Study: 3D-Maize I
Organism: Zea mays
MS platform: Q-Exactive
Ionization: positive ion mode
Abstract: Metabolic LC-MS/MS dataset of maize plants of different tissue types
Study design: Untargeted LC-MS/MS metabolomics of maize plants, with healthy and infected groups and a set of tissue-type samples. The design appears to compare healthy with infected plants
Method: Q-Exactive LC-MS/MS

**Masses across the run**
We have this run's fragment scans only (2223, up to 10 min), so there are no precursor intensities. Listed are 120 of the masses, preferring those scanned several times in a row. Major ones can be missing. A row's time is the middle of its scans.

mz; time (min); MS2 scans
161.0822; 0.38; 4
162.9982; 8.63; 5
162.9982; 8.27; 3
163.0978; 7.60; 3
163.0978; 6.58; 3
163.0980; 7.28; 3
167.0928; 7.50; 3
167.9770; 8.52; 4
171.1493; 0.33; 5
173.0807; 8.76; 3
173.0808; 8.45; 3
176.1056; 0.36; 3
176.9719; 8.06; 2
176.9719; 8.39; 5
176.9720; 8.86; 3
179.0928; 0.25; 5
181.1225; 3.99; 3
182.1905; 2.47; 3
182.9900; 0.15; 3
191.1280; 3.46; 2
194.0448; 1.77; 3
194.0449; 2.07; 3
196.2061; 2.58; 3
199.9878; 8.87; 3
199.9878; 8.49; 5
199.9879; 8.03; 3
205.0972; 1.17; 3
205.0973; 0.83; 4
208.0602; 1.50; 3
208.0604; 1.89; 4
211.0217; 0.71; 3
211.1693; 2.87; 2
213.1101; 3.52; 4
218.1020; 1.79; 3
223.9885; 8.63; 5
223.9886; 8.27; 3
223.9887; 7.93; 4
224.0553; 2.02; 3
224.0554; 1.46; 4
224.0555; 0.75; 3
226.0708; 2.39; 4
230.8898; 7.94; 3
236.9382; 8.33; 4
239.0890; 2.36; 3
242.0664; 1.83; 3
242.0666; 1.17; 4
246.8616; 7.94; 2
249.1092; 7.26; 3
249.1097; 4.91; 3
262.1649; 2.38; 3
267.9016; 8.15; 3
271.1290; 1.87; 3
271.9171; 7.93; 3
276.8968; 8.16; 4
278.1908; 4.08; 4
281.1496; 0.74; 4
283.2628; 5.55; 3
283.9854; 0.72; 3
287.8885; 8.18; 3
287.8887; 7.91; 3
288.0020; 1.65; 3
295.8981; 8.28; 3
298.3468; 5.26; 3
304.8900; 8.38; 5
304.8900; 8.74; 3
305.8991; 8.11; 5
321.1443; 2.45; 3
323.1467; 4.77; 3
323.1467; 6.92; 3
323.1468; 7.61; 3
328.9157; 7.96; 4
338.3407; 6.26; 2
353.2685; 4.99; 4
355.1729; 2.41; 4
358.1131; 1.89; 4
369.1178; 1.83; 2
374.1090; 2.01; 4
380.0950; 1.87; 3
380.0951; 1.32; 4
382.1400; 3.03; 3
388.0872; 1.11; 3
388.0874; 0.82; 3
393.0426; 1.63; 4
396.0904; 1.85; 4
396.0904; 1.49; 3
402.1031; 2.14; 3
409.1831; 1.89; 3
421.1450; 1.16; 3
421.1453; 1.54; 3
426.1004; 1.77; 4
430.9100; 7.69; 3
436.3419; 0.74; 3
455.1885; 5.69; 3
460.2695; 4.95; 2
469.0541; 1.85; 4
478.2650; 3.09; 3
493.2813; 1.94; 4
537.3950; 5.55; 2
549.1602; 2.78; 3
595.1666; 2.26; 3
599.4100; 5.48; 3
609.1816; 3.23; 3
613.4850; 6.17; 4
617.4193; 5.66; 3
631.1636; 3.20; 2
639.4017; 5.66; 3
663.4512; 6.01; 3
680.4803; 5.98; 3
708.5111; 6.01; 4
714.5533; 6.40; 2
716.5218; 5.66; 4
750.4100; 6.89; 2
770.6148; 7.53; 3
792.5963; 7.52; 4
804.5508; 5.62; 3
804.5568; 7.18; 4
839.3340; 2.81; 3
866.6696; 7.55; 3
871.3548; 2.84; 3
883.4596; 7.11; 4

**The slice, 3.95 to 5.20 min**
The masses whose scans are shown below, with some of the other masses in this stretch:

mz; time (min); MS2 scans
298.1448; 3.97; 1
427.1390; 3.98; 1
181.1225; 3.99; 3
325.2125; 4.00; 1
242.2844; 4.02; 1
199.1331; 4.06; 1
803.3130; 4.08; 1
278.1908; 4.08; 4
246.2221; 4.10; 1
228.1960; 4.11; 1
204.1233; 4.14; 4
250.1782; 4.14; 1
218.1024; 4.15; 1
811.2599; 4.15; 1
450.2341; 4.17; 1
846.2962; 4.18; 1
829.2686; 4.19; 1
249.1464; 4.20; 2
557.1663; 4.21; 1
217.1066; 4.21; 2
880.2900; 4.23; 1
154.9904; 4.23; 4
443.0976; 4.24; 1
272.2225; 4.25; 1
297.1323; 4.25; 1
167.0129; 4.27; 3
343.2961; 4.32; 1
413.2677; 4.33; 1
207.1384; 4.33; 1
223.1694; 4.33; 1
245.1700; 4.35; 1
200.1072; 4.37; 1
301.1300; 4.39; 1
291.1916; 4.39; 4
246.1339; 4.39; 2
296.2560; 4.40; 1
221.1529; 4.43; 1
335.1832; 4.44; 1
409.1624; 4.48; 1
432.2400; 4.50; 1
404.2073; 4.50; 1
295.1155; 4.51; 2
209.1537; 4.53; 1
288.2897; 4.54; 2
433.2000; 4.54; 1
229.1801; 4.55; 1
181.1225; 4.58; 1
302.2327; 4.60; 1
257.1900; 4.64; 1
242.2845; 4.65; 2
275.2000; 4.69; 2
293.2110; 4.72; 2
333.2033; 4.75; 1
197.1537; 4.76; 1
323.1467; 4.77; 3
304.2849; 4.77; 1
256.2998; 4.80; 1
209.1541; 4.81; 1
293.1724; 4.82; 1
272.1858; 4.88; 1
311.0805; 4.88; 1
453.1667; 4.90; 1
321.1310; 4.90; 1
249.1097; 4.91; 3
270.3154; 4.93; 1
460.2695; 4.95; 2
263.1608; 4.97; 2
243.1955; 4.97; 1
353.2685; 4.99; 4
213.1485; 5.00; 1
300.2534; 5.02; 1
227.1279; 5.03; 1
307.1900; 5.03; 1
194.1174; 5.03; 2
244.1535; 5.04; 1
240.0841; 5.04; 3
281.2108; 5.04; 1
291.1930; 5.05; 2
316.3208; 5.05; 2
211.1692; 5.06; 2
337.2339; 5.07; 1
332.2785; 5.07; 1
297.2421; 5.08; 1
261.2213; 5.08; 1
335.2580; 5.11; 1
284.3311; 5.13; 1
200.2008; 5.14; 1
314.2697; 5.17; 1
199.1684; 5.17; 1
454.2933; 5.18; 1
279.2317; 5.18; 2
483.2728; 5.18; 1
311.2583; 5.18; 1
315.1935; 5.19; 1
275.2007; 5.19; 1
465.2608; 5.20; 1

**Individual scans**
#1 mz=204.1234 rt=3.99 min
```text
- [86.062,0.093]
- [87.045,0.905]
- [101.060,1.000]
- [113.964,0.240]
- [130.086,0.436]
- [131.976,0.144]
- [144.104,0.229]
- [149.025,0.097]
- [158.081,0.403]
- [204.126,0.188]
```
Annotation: The ion is C9H18NO4+. Class: Carboxylic acids and derivatives.
Assigned peaks:
  87.045 = C4H7O2+
  101.060 = C5H9O2+
  130.086 = C6H12NO2+
  158.081 = C7H12NO3+
  204.126 = C9H18NO4+ precursor

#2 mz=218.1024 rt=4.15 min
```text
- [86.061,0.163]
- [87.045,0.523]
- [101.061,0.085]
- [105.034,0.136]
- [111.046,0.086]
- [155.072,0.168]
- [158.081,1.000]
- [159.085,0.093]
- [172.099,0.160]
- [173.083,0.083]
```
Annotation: Ion C9H16NO5+, likely [M+H]+ of C9H15NO5; structure open. Class: Carboxylic acids and derivatives.
Ranked candidates for C9H15NO5 [M+H]+:
  2-[2-acetyloxyethyl(formyl)amino]ethyl acetate, CC(=O)OCCN(C=O)CCOC(C)=O 11%
  none of these 89%
Assigned peaks:
  86.061 = C4H8NO+
  87.045 = C4H7O2+
  105.034 = C7H5O+
  158.081 = C7H12NO3+

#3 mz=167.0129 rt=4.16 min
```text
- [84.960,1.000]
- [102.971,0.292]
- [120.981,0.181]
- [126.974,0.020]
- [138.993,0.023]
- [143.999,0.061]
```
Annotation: Reads as inorganic or metal-containing ion.

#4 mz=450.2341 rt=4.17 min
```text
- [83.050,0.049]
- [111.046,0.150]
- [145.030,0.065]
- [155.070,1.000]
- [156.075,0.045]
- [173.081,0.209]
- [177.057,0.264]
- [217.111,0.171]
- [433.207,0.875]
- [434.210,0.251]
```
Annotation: The ion is C20H36NO10+. Class: Carboxylic acids and derivatives.
Assigned peaks:
  83.050 = C5H7O+
  155.070 = C8H11O3+
  173.081 = C8H13O4+
  177.057 = C13H7N+•
  217.111 = C13H15NO2+•
  433.207 = C20H33O10+

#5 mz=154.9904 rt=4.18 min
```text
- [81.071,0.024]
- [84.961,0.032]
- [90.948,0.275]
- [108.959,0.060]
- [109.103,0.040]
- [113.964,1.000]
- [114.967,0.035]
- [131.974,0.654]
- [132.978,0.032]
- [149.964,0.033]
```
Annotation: Reads as inorganic or metal-containing ion.

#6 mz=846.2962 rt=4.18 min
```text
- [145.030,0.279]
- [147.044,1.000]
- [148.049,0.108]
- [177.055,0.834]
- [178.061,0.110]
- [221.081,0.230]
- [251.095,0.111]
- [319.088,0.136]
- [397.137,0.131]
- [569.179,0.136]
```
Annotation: Best ion formula, uncertain: C44H48NO16+. Another ion of the same compound would help confirm this.
Assigned peaks:
  147.044 = C9H7O2+
  177.055 = C10H9O3+
  221.081 = C12H13O4+
  251.095 = C16H13NO2+•
  319.088 = C9H19O12+
  397.137 = C15H25O12+

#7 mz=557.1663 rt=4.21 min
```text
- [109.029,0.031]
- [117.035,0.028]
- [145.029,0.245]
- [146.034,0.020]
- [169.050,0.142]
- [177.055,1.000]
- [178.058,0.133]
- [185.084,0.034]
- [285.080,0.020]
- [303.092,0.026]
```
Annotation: The ion is C28H29O12+. Class: Cinnamic acids and derivatives.
Assigned peaks:
  145.029 = C9H5O2+
  169.050 = C8H9O4+
  177.055 = C10H9O3+

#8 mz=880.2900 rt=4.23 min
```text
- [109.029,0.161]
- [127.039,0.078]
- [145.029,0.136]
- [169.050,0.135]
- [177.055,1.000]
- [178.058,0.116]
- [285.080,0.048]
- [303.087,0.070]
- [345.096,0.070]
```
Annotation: [M+NH4]+ of C40H46O21; a weak lead is COc1cc(C=CC(=O)OCC2OC(COC(C)=O)(OC3OC(COC(C)=O)C(O)C(OC(C)=O)C3OC(C)=O)C(OC(=O)C=Cc3ccc(O)c(OC)c3)C2O)ccc1O or something close to it. Class: Carboxylic acids and derivatives.
Assigned peaks:
  109.029 = C6H5O2+
  127.039 = C6H7O3+
  145.029 = C9H5O2+
  169.050 = C8H9O4+
  177.055 = C10H9O3+
  303.087 = C16H15O6+

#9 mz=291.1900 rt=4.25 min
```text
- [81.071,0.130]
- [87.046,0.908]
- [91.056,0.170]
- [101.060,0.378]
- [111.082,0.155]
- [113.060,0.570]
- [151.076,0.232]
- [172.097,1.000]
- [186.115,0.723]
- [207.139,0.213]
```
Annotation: Fragments with one fitting formula: 113.060 C6H9O2+, 101.060 C5H9O2+. No confident formula. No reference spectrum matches.

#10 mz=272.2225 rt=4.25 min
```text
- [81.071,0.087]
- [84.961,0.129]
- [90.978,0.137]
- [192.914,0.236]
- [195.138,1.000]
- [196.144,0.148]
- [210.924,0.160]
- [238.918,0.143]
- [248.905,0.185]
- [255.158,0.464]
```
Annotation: The ion is C15H30NO3+. Some main peaks are unassigned, so the spectrum may be mixed.

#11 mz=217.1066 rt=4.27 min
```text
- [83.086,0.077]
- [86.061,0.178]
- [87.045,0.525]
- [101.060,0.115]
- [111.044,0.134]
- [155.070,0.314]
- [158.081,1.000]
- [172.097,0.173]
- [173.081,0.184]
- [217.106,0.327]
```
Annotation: Tentatively Azimexon, CC(C)(N1CC1C#N)N1CC1C(N)=O (C9H14N4O, [M+Na]+). This spectrum alone may not be enough to confirm it.
Ranked candidates for C9H14N4O [M+Na]+:
  Azimexon, CC(C)(N1CC1C#N)N1CC1C(N)=O 54%
  none of these 46%
Assigned peaks:
  83.086 = C6H11+
  86.061 = C4H8NO+
  158.081 = C8H11N2Na+•
  173.081 = C7H10N4Na+
  217.106 = C9H14N4NaO+ precursor

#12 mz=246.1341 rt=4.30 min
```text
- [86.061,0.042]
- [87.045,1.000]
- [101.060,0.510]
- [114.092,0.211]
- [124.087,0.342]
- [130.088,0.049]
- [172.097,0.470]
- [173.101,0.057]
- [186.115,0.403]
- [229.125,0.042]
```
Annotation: Ion C11H20NO5+, likely [M+H]+ of C11H19NO5; structure open. Class: Carboxylic acids and derivatives.
Ranked candidates for C11H19NO5 [M+H]+:
  CCC(=O)OCCN(CCOC(C)=O)C(C)=O (in silico) 14%
  CCC(=O)N(CCOC(C)=O)CCOC(C)=O (in silico) 5%
  none of these 81%
Assigned peaks:
  86.061 = C4H8NO+
  87.045 = C4H7O2+
  101.060 = C5H9O2+
  114.092 = C6H12NO+
  172.097 = C8H14NO3+

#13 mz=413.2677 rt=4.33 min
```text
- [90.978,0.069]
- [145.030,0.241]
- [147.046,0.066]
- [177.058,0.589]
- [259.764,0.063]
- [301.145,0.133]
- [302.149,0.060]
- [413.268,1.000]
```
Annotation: Best ion formula, uncertain: C24H38NaO4+. A better scan would help confirm this.

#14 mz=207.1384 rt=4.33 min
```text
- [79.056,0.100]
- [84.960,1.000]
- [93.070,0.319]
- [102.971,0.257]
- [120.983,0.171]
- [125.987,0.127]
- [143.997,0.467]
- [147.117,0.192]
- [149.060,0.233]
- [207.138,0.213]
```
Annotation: The ion is C13H19O2+. A better scan would help confirm this. Some main peaks are unassigned, so the spectrum may be mixed.

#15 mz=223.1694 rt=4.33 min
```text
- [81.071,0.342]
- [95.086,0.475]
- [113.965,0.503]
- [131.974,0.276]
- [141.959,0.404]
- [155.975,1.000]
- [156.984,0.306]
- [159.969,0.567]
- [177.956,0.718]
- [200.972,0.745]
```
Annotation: Best ion formula, uncertain: C14H23O2+. Some main peaks are unassigned, so the spectrum may be mixed.

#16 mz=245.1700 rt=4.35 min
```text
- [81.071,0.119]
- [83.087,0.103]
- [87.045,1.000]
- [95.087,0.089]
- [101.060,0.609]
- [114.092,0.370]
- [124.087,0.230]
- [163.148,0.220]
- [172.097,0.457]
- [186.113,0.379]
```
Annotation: No confident formula. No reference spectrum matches.

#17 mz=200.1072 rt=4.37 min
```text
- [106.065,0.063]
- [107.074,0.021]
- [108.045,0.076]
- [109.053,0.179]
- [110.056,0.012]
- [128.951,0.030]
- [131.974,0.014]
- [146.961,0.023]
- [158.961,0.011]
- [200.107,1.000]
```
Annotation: Ion C13H14NO+, likely [M+H]+ of C13H13NO; structure open. Class: Benzene and substituted derivatives.
Ranked candidates for C13H13NO [M+H]+:
  p-(p-Toluidino)phenol, Cc1ccc(Nc2ccc(O)cc2)cc1 16%
  4-(2-methylanilino)phenol, Cc1ccccc1Nc1ccc(O)cc1 3%
  none of these 81%
Assigned peaks:
  106.065 = C7H8N+
  107.074 = C7H9N+•
  108.045 = C6H6NO+
  109.053 = C6H7NO+•
  200.107 = C13H14NO+ precursor

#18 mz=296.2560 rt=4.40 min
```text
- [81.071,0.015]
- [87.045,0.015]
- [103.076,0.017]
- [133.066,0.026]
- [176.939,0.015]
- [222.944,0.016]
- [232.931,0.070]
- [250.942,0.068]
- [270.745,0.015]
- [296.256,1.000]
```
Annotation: Best ion formula, uncertain: C16H35NNaO2+. Another ion of the same compound would help confirm this.

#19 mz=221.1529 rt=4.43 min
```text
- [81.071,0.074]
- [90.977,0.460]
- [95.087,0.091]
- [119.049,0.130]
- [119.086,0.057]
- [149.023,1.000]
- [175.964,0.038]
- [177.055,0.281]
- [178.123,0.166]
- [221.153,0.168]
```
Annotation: The ion is C14H21O2+. A better scan would help confirm this. Some main peaks are unassigned, so the spectrum may be mixed.

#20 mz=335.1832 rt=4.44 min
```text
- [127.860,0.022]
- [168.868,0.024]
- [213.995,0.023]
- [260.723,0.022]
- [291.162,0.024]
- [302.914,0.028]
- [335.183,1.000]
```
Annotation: The ion is C17H28NaO5+. Another ion of the same compound would help confirm this.

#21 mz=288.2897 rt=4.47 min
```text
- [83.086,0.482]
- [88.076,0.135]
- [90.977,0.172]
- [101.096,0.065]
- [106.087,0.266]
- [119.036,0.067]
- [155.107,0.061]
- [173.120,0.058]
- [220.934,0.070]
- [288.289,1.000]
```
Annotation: The ion is C17H38NO2+.
Assigned peaks:
  83.086 = C6H11+
  101.096 = C6H13O+
  288.289 = C17H38NO2+ precursor

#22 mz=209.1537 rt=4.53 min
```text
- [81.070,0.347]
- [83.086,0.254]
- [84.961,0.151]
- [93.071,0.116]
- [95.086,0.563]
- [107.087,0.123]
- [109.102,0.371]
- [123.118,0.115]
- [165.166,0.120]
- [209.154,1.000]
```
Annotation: The ion is C13H21O2+.
Assigned peaks:
  81.070 = C6H9+
  83.086 = C6H11+
  95.086 = C7H11+
  109.102 = C8H13+
  209.154 = C13H21O2+ precursor

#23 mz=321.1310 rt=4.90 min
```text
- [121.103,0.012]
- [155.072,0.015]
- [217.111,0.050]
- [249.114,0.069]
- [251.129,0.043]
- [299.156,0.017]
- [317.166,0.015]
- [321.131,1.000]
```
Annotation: Best ion formula, uncertain: C15H22NaO6+. A better scan would help confirm this.
Assigned peaks:
  249.114 = C14H17O4+
  251.129 = C14H19O4+
  321.131 = C15H22NaO6+ precursor

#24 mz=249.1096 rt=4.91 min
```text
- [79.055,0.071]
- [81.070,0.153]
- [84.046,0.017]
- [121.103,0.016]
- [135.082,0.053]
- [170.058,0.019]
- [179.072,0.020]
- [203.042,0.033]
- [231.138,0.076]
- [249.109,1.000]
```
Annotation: Best ion formula, uncertain: C12H18NaO4+.
Assigned peaks:
  79.055 = C6H7+
  81.070 = C6H9+
  170.058 = C8H10O4+•
  249.109 = C12H18NaO4+ precursor

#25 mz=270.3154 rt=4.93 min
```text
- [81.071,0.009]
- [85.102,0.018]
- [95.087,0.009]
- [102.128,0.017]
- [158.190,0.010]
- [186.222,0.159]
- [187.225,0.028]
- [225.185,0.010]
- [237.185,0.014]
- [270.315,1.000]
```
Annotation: The ion is C18H40N+. A better scan would help confirm this.
Assigned peaks:
  85.102 = C6H13+
  102.128 = C6H16N+
  158.190 = C10H24N+
  186.222 = C12H28N+
  270.315 = C18H40N+ precursor

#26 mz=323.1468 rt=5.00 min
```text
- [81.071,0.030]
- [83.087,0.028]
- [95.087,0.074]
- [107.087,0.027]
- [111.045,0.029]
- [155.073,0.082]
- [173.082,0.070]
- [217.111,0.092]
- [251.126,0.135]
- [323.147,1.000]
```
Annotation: Fragments with one fitting formula: 111.045 C6H7O2+, 95.087 C7H11+, 83.087 C6H11+. No confident formula. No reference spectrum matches.

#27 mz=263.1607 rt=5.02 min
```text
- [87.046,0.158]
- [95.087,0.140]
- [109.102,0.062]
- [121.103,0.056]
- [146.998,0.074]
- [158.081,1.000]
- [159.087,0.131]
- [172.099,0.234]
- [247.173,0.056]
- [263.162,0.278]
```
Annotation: Best ion formula, uncertain: C11H23N2O5+. A better scan would help confirm this.
Assigned peaks:
  109.102 = C8H13+
  158.081 = C7H12NO3+
  172.099 = C11H12N2+•
  263.162 = C11H23N2O5+ precursor

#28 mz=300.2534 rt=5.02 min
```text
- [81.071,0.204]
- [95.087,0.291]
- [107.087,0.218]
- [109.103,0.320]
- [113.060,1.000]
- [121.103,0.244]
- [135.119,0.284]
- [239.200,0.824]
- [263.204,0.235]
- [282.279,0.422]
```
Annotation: The ion is C17H34NO3+.

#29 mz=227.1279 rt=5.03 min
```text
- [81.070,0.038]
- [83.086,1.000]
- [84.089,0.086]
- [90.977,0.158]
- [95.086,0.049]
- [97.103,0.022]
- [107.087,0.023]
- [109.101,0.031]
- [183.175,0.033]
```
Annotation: Ion C12H19O4+, likely [M+H]+ of C12H18O4; structure open. A better scan would help confirm this.
Assigned peaks:
  83.086 = C6H11+
  95.086 = C7H11+

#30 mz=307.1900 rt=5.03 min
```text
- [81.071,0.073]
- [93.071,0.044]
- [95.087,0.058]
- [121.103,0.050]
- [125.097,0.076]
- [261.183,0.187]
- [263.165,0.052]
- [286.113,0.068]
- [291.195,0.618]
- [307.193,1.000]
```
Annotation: Best ion formula, uncertain: C18H27O4+.

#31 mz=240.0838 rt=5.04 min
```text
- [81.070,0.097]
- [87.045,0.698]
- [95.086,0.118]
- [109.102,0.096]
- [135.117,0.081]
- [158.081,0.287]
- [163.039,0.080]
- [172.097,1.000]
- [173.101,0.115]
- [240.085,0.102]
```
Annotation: Ion C9H15NNaO5+, likely [M+Na]+ of C9H15NO5; structure open. Class: Carboxylic acids and derivatives. Another ion of the same compound would help confirm this.
Assigned peaks:
  81.070 = C6H9+
  87.045 = C4H7O2+
  95.086 = C7H11+
  109.102 = C8H13+
  158.081 = C7H12NO3+
  163.039 = C9H7O3+
  172.097 = C8H14NO3+
  240.085 = C9H15NNaO5+ precursor

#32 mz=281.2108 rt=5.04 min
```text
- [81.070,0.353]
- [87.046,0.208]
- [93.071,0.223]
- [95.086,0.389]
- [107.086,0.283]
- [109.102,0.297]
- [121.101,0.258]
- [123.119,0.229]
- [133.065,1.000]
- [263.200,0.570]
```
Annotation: Losses from the precursor: H2O to 263.200. Candidate ion formulas, none certain: C17H29O3+, score 0.94. Under C17H29O3+: fragments: 263.200 C17H27O2+, 133.065 C9H9O+, 121.101 C9H13+, 109.102 C8H13+, 107.086 C8H11+, 95.086 C7H11+, 81.070 C6H9+. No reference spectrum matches.

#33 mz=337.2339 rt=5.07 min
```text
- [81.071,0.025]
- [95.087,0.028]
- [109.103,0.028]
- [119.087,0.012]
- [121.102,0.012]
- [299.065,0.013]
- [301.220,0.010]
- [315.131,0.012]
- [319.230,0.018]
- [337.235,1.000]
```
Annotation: Best ion formula, uncertain: C18H34NaO4+. A better scan would help confirm this.

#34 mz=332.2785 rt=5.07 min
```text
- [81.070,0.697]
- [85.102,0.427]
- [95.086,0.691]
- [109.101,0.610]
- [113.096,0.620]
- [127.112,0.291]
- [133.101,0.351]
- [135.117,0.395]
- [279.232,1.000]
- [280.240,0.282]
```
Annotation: Ion C18H38NO4+, likely [M+NH4]+ of C18H34O4; structure open.
Assigned peaks:
  81.070 = C6H9+
  85.102 = C6H13+
  95.086 = C7H11+
  109.101 = C8H13+
  113.096 = C7H13O+
  127.112 = C8H15O+
  133.101 = C10H13+
  135.117 = C10H15+
  279.232 = C18H31O2+

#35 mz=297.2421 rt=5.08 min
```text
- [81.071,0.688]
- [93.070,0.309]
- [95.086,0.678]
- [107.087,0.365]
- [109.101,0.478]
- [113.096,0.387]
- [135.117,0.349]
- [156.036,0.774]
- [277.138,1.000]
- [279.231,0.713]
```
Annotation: Appears at about the same time as scan 34, and together they fit one molecule, C18H34O4, as [M+NH4]+ there and [M+H-H2O]+ here. The ion is then C18H33O3+.

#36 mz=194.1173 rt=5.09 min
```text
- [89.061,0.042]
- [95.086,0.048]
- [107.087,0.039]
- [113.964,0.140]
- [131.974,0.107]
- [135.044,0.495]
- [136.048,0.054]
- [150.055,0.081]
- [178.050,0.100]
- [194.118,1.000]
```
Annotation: Ion C11H16NO2+, likely [M+H]+ of C11H15NO2; structure open. A better scan would help confirm this.
Assigned peaks:
  95.086 = C7H11+
  135.044 = C8H7O2+
  150.055 = C8H8NO2+
  194.118 = C11H16NO2+ precursor

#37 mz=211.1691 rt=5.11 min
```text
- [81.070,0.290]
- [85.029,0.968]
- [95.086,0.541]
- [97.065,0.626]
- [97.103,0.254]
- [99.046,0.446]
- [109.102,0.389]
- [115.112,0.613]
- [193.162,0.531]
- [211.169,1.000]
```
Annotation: Ion C13H23O2+, likely [M+H]+ of C13H22O2; structure open.
Assigned peaks:
  81.070 = C6H9+
  85.029 = C4H5O2+
  95.086 = C7H11+
  97.065 = C6H9O+
  109.102 = C8H13+
  115.112 = C7H15O+
  211.169 = C13H23O2+ precursor

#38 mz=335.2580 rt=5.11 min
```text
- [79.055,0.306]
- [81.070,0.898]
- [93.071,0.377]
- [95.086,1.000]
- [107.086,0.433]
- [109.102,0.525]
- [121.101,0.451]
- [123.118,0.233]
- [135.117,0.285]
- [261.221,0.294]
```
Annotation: Candidate ion formulas, none certain: C21H35O3+, score 0.91. Under C21H35O3+: fragment formulas: 261.221 C18H29O+, 135.117 C10H15+, 121.101 C9H13+, 109.102 C8H13+, 107.086 C8H11+, 95.086 C7H11+, 81.070 C6H9+, 79.055 C6H7+. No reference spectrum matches.

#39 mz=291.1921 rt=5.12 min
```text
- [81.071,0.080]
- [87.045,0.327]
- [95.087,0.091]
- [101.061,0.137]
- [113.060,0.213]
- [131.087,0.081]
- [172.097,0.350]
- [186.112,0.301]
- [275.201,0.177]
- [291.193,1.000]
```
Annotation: Fragments with one fitting formula: 113.060 C6H9O2+, 87.045 C4H7O2+. Candidate ion formulas, none certain: C13H27N2O5+, score 0.09. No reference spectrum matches.

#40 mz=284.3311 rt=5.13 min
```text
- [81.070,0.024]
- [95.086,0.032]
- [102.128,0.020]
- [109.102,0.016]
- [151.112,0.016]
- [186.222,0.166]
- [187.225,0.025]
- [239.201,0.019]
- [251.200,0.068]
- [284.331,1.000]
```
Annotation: Best ion formula, uncertain: C19H42N+.
Assigned peaks:
  102.128 = C6H16N+
  186.222 = C12H28N+
  284.331 = C19H42N+ precursor

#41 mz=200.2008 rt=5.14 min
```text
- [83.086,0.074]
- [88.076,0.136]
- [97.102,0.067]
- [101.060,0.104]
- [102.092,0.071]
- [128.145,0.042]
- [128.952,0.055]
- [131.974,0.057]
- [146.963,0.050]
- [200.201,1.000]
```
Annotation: Ion C12H26NO+, likely [M+H]+ of C12H25NO; structure open.

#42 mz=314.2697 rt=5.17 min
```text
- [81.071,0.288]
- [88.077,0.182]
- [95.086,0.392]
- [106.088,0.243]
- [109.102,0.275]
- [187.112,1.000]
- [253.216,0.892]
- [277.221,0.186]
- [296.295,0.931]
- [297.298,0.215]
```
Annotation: Fragments with one fitting formula: 109.102 C8H13+, 95.086 C7H11+. No confident formula. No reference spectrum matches.

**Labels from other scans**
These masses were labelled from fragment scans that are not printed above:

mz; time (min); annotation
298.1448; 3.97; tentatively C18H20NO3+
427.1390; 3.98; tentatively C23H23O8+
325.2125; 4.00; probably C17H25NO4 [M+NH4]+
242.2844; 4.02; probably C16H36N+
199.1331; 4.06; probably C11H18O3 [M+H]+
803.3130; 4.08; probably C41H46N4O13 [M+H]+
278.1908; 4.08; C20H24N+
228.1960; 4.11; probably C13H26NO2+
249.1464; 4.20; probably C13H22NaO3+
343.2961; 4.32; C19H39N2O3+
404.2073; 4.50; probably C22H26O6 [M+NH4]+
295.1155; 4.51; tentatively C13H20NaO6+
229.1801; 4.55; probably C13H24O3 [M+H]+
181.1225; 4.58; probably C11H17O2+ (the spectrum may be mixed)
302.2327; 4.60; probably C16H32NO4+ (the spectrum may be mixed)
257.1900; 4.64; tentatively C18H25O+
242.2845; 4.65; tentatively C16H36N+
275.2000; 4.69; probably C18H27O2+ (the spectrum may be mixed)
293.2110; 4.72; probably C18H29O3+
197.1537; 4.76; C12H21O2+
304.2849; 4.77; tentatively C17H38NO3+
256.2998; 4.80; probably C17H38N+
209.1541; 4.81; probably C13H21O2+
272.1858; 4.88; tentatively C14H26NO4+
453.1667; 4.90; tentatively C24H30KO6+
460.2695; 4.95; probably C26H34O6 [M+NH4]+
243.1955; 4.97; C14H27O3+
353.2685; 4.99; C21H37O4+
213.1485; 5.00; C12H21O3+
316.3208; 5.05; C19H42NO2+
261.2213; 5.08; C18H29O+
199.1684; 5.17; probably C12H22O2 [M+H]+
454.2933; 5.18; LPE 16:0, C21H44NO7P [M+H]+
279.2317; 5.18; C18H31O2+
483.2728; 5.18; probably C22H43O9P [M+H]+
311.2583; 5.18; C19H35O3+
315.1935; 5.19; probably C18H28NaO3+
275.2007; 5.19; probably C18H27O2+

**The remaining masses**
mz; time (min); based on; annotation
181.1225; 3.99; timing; probably [M+H-H2O]+ of the molecule that gives 199.1331 (C11H18O3)
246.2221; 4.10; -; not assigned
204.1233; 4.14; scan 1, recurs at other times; C9H18NO4+ (perhaps background, or a peak's tail)
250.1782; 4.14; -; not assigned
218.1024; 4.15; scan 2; probably C9H15NO5 [M+H]+
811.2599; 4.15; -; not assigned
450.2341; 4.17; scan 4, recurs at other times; C20H36NO10+ (perhaps background, or a peak's tail)
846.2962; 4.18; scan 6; tentatively C44H48NO16+
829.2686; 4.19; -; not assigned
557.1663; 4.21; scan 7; C28H29O12+
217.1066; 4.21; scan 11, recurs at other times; tentatively Azimexon, C9H14N4O [M+Na]+ (perhaps background, or a peak's tail)
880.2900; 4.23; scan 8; tentatively COc1cc(C=CC(=O)OCC2OC(COC(C)=O)(OC3OC(COC(C)=O)C(O)C(OC(C)=O)C3OC(C)=O)C(OC(=O)C=Cc3ccc(O)c(OC)c3)C2O)ccc1O or an isomer, C40H46O21 [M+NH4]+
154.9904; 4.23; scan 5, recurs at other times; probably an inorganic or metal-containing ion (perhaps background, or a peak's tail)
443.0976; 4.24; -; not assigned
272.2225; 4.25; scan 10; probably C15H30NO3+ (the spectrum may be mixed)
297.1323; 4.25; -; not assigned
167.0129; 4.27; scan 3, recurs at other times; probably an inorganic or metal-containing ion (perhaps background, or a peak's tail)
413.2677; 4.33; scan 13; tentatively C24H38NaO4+
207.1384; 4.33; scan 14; probably C13H19O2+ (the spectrum may be mixed)
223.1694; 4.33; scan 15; tentatively C14H23O2+ (the spectrum may be mixed)
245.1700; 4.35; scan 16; not assigned
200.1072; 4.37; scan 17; probably C13H13NO [M+H]+
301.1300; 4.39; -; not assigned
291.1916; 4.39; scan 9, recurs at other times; not assigned (perhaps background, or a peak's tail)
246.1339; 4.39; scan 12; probably C11H19NO5 [M+H]+
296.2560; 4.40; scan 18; tentatively C16H35NNaO2+
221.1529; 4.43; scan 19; probably C14H21O2+ (the spectrum may be mixed)
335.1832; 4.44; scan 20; probably C17H28NaO5+
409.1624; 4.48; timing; probably [M+Na]+ of the molecule that gives 404.2073 (C22H26O6)
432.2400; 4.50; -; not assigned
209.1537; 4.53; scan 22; C13H21O2+
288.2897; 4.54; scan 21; C17H38NO2+
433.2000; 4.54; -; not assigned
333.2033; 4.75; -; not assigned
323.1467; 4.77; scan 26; not assigned
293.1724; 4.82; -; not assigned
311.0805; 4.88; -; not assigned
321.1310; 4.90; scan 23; tentatively C15H22NaO6+
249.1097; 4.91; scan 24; tentatively C12H18NaO4+
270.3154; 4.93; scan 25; probably C18H40N+
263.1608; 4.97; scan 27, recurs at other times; tentatively C11H23N2O5+ (perhaps background, or a peak's tail)
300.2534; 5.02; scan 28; probably C17H34NO3+
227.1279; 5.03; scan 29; probably C12H18O4 [M+H]+
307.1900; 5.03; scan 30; tentatively C18H27O4+
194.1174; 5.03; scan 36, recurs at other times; probably C11H15NO2 [M+H]+ (perhaps background, or a peak's tail)
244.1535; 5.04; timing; probably [M+NH4]+ of the molecule that gives 227.1279 (C12H18O4)
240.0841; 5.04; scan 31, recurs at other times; probably C9H15NO5 [M+Na]+ (perhaps background, or a peak's tail)
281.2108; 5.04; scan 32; not assigned
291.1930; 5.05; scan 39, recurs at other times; not assigned (perhaps background, or a peak's tail)
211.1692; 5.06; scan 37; probably C13H22O2 [M+H]+
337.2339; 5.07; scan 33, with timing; probably [M+Na]+ of the molecule that gives 332.2785 (C18H34O4)
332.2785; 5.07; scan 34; probably C18H34O4 [M+NH4]+
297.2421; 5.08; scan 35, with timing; probably [M+H-H2O]+ of the molecule that gives 332.2785 (C18H34O4)
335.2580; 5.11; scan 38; not assigned
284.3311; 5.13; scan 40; tentatively C19H42N+
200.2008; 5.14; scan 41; probably C12H25NO [M+H]+
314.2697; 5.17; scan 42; not assigned
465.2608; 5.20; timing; probably [M+H-H2O]+ of the molecule that gives 483.2728 (C22H43O9P)

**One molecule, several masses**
- At 4.06 min, 2 masses probably come from one molecule, C11H18O3: 199.1331 [M+H]+ and 181.1225 [M+H-H2O]+.
- At 4.50 min, 2 masses probably come from one molecule, C22H26O6: 404.2073 [M+NH4]+ and 409.1624 [M+Na]+.
- At 5.03 min, 2 masses probably come from one molecule, C12H18O4: 227.1279 [M+H]+ and 244.1535 [M+NH4]+.
- At 5.07 min, 3 masses probably come from one molecule, C18H34O4: 332.2785 [M+NH4]+, 337.2339 [M+Na]+ and 297.2421 [M+H-H2O]+.
- At 5.18 min, 2 masses probably come from one molecule, C22H43O9P: 483.2728 [M+H]+ and 465.2608 [M+H-H2O]+.